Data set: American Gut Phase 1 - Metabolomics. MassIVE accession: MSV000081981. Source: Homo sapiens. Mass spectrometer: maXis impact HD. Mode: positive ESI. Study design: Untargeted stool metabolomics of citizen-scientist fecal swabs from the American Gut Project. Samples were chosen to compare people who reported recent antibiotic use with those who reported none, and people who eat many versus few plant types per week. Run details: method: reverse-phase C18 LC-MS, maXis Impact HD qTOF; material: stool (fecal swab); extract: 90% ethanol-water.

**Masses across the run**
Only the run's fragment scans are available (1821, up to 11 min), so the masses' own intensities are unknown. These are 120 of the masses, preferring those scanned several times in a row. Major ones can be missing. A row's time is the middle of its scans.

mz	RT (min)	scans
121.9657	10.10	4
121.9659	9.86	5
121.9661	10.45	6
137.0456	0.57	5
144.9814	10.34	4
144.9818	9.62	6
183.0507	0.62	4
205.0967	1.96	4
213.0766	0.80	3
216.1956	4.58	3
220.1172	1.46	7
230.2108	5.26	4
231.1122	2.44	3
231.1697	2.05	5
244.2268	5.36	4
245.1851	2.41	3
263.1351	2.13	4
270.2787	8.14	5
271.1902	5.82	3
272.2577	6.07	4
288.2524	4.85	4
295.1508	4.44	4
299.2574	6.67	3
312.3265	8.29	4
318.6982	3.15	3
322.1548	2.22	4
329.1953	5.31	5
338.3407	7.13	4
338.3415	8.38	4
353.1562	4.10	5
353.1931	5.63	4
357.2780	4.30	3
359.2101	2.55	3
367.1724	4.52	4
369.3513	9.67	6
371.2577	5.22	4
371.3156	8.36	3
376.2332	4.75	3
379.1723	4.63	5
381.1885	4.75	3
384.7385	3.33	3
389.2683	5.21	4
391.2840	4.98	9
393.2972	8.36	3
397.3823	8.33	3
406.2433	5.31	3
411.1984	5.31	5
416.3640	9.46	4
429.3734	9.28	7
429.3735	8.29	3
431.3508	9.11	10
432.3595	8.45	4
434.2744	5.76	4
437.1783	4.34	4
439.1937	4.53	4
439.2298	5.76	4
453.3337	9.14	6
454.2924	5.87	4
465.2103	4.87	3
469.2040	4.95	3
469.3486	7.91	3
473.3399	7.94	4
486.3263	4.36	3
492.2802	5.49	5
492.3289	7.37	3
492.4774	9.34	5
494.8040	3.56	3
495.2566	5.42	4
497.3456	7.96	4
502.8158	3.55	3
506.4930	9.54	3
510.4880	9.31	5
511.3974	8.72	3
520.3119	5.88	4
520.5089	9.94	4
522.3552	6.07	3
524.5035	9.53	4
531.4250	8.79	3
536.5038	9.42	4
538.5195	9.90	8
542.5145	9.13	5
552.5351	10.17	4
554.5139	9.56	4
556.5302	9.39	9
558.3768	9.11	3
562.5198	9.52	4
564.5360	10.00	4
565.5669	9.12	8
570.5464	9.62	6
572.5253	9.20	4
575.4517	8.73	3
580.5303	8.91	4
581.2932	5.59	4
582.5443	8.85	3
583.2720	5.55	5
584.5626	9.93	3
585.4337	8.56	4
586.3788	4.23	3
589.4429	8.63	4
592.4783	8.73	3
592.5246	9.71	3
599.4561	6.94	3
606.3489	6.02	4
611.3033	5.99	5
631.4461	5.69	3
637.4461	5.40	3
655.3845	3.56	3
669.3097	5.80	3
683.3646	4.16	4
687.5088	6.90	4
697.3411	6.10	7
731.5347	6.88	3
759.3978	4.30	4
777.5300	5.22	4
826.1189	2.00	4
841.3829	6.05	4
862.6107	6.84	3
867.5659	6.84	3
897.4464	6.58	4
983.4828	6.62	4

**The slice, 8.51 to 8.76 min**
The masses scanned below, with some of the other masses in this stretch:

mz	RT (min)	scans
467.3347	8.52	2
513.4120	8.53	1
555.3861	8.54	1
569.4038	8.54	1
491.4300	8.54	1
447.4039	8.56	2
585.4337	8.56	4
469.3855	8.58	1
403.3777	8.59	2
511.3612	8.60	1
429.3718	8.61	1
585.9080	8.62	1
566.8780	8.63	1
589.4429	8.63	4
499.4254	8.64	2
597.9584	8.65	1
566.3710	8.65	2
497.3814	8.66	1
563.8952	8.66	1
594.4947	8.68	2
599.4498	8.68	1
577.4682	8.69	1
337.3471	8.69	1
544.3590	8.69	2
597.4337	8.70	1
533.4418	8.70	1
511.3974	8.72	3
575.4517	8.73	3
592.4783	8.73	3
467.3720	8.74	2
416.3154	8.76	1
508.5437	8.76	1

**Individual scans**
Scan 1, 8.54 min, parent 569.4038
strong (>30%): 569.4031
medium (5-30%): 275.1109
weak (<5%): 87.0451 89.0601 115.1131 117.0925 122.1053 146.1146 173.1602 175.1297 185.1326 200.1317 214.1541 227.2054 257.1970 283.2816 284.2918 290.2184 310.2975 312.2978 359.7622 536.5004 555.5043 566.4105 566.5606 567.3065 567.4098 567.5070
Best ion formula, uncertain: C30H58NaO8+. This scan alone may not settle the call.

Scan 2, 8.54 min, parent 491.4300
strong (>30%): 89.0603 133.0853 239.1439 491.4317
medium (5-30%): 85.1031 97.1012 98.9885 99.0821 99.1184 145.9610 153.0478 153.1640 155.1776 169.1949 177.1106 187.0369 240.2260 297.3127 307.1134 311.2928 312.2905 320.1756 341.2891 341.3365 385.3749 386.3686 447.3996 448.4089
Ion C28H59O6+, likely [M+H]+ of C28H58O6; structure open.

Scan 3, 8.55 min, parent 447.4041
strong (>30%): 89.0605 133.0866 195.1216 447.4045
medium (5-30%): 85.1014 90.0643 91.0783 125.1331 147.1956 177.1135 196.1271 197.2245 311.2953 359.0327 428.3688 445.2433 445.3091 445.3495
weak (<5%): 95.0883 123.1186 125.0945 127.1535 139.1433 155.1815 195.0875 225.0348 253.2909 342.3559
Best ion formula, uncertain: C26H55O5+. Confidence 0.58.
Assigned peaks: 85.1014 = C6H13+; 125.1331 = C9H17+; 195.1216 = C8H19O5+; 447.4045 = C26H55O5+ precursor
Ranked candidates for C26H54O5 [M+H]+: 2-[2-[2-(2-octadecoxyethoxy)ethoxy]ethoxy]ethanol, CCCCCCCCCCCCCCCCCCOCCOCCOCCOCCO (0.33); not listed (0.67)

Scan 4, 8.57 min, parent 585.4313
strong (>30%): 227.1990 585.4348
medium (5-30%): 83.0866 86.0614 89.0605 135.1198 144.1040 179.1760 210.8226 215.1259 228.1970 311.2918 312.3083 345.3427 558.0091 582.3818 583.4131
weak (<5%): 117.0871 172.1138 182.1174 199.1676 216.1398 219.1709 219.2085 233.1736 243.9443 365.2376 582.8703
Best ion formula, uncertain: C31H62NaO8+. This scan alone may not settle the call. Confidence 0.78.
Assigned peaks: 215.1259 = C9H20NaO4+; 219.1709 = C13H24NaO+; 227.1990 = C14H27O2+; 233.1736 = C12H25O4+; 585.4348 = C31H62NaO8+ precursor

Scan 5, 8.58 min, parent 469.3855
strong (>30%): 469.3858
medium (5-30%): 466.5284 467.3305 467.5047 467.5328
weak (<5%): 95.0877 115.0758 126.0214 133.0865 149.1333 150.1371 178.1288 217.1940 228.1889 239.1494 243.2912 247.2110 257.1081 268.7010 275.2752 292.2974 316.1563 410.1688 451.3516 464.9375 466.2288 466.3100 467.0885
Best ion formula, uncertain: C26H54NaO5+. Another ion of the same compound would help confirm this.

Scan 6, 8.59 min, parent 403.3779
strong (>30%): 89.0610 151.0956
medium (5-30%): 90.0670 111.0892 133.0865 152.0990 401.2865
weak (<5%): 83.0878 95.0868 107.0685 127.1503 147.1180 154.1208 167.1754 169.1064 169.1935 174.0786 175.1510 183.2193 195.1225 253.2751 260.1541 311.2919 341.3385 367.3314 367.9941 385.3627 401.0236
Ion C24H51O4+, likely [M+H]+ of C24H50O4; structure open. This scan alone may not settle the call. Confidence 0.87.
Assigned peaks: 151.0956 = C6H15O4+
Ranked candidates for C24H50O4 [M+H]+: 2-[2-(2-octadecoxyethoxy)ethoxy]ethanol, CCCCCCCCCCCCCCCCCCOCCOCCOCCO (0.31); not listed (0.69)

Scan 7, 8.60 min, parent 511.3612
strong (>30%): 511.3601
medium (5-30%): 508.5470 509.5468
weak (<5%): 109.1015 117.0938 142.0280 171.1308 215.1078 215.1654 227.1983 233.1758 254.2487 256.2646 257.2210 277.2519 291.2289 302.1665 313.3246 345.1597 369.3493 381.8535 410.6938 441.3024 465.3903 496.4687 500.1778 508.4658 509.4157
Fragments with one fitting formula: 109.1015 C8H13+.

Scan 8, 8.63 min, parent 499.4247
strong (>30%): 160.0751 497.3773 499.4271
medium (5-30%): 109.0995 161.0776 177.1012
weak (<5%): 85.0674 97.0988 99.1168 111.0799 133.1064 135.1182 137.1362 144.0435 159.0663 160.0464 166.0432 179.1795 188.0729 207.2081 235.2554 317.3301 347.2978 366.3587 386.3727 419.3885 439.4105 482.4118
[M+H]+ of C32H54N2O2; probably N-behenoyl-5-hydroxytryptamide, CCCCCCCCCCCCCCCCCCCCCC(=O)NCCc1c[nH]c2ccc(O)cc12 or a near isomer. Confidence 0.79.
Assigned peaks: 160.0751 = C10H10NO+; 177.1012 = C10H13N2O+; 419.3885 = C28H51O2+ (C4H4N2 lost); 499.4271 = C32H55N2O2+ precursor

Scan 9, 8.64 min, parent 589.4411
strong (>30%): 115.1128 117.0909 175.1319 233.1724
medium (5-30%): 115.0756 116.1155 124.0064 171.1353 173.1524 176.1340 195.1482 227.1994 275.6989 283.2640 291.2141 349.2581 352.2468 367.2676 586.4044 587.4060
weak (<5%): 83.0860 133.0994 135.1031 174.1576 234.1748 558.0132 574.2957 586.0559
Best ion formula, uncertain: C36H61O6+. This scan alone may not settle the call. Confidence 0.82.
Assigned peaks: 83.0860 = C6H11+; 115.0756 = C6H11O2+; 117.0909 = C6H13O2+; 173.1524 = C10H21O2+; 175.1319 = C9H19O3+; 227.1994 = C14H27O2+; 283.2640 = C18H35O2+; 349.2581 = C18H37O6+

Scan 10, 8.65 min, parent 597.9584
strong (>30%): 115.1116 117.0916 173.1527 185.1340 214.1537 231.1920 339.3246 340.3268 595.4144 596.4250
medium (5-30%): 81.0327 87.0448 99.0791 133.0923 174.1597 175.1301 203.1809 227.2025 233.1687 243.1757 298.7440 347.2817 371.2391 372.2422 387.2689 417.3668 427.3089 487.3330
Fragments with one fitting formula: 174.1597 C8H20N3O+, 117.0916 C6H13O2+, 87.0448 C4H7O2+.

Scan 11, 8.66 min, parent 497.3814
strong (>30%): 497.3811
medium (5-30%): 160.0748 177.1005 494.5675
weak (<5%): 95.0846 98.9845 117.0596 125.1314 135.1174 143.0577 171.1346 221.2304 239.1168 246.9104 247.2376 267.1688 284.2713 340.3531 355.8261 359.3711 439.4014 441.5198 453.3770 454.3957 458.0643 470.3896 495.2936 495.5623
Fragments with one fitting formula: 135.1174 C10H15+, 125.1314 C9H17+, 95.0846 C7H11+.

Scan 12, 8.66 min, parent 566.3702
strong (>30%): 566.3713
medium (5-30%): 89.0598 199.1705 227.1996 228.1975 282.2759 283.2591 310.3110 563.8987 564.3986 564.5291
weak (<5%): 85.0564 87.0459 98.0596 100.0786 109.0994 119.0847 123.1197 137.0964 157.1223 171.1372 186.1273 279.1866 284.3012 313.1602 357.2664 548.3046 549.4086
Fragments with one fitting formula: 137.0964 C9H13O+, 119.0847 C9H11+, 89.0598 C4H9O2+. Often a marker: 89.0598 (polyethylene glycol unit); isomers are possible.

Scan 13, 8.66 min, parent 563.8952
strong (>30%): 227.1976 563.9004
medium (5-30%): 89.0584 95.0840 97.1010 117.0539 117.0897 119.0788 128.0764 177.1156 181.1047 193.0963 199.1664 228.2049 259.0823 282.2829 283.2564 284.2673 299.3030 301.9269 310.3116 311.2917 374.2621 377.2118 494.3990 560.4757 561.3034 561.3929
Fragments with one fitting formula: 117.0539 C5H9O3+, 97.1010 C7H13+.

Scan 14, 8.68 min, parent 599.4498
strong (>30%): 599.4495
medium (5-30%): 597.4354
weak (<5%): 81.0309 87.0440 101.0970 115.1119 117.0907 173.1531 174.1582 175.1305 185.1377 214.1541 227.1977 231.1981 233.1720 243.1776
Best ion formula, uncertain: C32H64NaO8+. Another ion of the same compound would help confirm this.

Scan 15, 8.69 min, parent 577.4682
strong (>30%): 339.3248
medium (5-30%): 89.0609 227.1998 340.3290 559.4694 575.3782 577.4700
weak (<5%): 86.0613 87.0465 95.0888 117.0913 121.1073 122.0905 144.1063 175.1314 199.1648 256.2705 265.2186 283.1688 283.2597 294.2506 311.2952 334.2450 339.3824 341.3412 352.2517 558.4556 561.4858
Best ion formula, uncertain: C32H65O8+. This scan alone may not settle the call. Confidence 0.79.
Assigned peaks: 227.1998 = C14H27O2+; 339.3248 = C22H43O2+; 577.4700 = C32H65O8+ precursor

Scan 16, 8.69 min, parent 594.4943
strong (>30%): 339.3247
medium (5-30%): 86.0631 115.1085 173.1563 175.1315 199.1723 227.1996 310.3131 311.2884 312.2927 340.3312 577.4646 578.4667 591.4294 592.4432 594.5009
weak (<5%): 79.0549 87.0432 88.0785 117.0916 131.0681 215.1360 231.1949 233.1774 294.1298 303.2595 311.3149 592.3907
Best ion formula, uncertain: C32H68NO8+. Another ion of the same compound would help confirm this. Much of the strong signal is not assigned to this ion.

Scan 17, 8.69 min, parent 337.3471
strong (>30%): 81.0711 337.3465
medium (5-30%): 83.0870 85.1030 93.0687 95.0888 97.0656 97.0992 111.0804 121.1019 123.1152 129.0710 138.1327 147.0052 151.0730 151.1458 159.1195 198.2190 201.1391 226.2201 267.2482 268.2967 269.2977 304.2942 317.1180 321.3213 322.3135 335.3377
Best ion formula, uncertain: C23H45O+. This scan alone may not settle the call.

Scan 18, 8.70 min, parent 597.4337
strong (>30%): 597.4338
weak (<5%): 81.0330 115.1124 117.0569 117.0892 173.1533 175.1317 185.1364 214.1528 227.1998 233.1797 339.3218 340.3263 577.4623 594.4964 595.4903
Best ion formula, uncertain: C32H62NaO8+. Another ion of the same compound would help confirm this.

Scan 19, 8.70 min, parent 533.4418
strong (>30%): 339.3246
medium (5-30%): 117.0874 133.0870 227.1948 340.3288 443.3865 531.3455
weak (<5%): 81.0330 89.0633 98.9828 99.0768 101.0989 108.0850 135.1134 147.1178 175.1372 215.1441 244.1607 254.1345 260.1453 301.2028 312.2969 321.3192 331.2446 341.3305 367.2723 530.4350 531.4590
Ion C30H61O7+, likely [M+H]+ of C30H60O7; structure open. This scan alone may not settle the call. Confidence 0.90.
Assigned peaks: 215.1441 = C15H19O+; 339.3246 = C22H43O2+; 443.3865 = C30H51O2+
Ranked candidates for C30H60O7 [M+H]+: CCCCCCCCCCCCCCCCCCCC(=O)OCCOCCOCCOCCOCCO (in silico) (0.12); not listed (0.88)

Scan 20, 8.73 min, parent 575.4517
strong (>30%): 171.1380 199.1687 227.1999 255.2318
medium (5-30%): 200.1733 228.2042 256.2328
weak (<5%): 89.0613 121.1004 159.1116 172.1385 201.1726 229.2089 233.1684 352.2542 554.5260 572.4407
[M+H]+ of C32H62O8; probably CCCCCCCCCCCC(=O)OCCOCCOCCOCCOCCOC(=O)CCCCCCCCC or a near isomer. Confidence 0.71. Likely class: Glycerolipids.
Assigned peaks: 171.1380 = C10H19O2+; 199.1687 = C12H23O2+; 227.1999 = C14H27O2+; 255.2318 = C16H31O2+

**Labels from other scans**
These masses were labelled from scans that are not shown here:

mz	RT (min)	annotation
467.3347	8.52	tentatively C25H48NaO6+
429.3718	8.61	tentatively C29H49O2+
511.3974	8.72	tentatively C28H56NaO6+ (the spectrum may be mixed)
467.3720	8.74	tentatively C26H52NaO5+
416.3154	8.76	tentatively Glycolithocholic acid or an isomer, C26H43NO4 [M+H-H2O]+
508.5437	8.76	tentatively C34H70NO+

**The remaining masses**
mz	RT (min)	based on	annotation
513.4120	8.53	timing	probably [M+Na]+ of the molecule that gives 491.4300 (C28H58O6)
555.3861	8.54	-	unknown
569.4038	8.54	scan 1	tentatively C30H58NaO8+
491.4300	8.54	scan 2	probably C28H58O6 [M+H]+
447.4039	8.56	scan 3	tentatively C26H55O5+
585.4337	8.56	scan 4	tentatively C31H62NaO8+
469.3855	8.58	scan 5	tentatively C26H54NaO5+
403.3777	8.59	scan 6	probably C24H50O4 [M+H]+
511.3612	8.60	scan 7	unknown
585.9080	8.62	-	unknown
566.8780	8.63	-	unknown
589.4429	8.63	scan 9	tentatively C36H61O6+
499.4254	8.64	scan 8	likely N-behenoyl-5-hydroxytryptamide or an isomer, C32H54N2O2 [M+H]+
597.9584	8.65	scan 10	unknown
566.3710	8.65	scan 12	unknown
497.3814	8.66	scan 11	unknown
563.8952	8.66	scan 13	unknown
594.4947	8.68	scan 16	tentatively C32H68NO8+ (the spectrum may be mixed)
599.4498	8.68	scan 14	tentatively C32H64NaO8+
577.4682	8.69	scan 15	tentatively C32H65O8+
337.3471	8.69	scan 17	tentatively C23H45O+
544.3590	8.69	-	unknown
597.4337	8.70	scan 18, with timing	probably [M+Na]+ of the molecule that gives 575.4517 (C32H62O8), usually a lab contaminant
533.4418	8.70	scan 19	probably C30H60O7 [M+H]+
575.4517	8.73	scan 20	likely CCCCCCCCCCCC(=O)OCCOCCOCCOCCOCCOC(=O)CCCCCCCCC or an isomer, C32H62O8 [M+H]+, usually a lab contaminant
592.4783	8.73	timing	probably [M+NH4]+ of the molecule that gives 575.4517 (C32H62O8), usually a lab contaminant

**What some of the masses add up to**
- At 8.54 min, 2 masses probably come from one molecule, C28H58O6: 491.4300 [M+H]+ and 513.4120 [M+Na]+.
- At 8.73 min, 3 masses probably come from one molecule, likely CCCCCCCCCCCC(=O)OCCOCCOCCOCCOCCOC(=O)CCCCCCCCC or an isomer (C32H62O8), usually a lab contaminant: 575.4517 [M+H]+, 597.4337 [M+Na]+ and 592.4783 [M+NH4]+.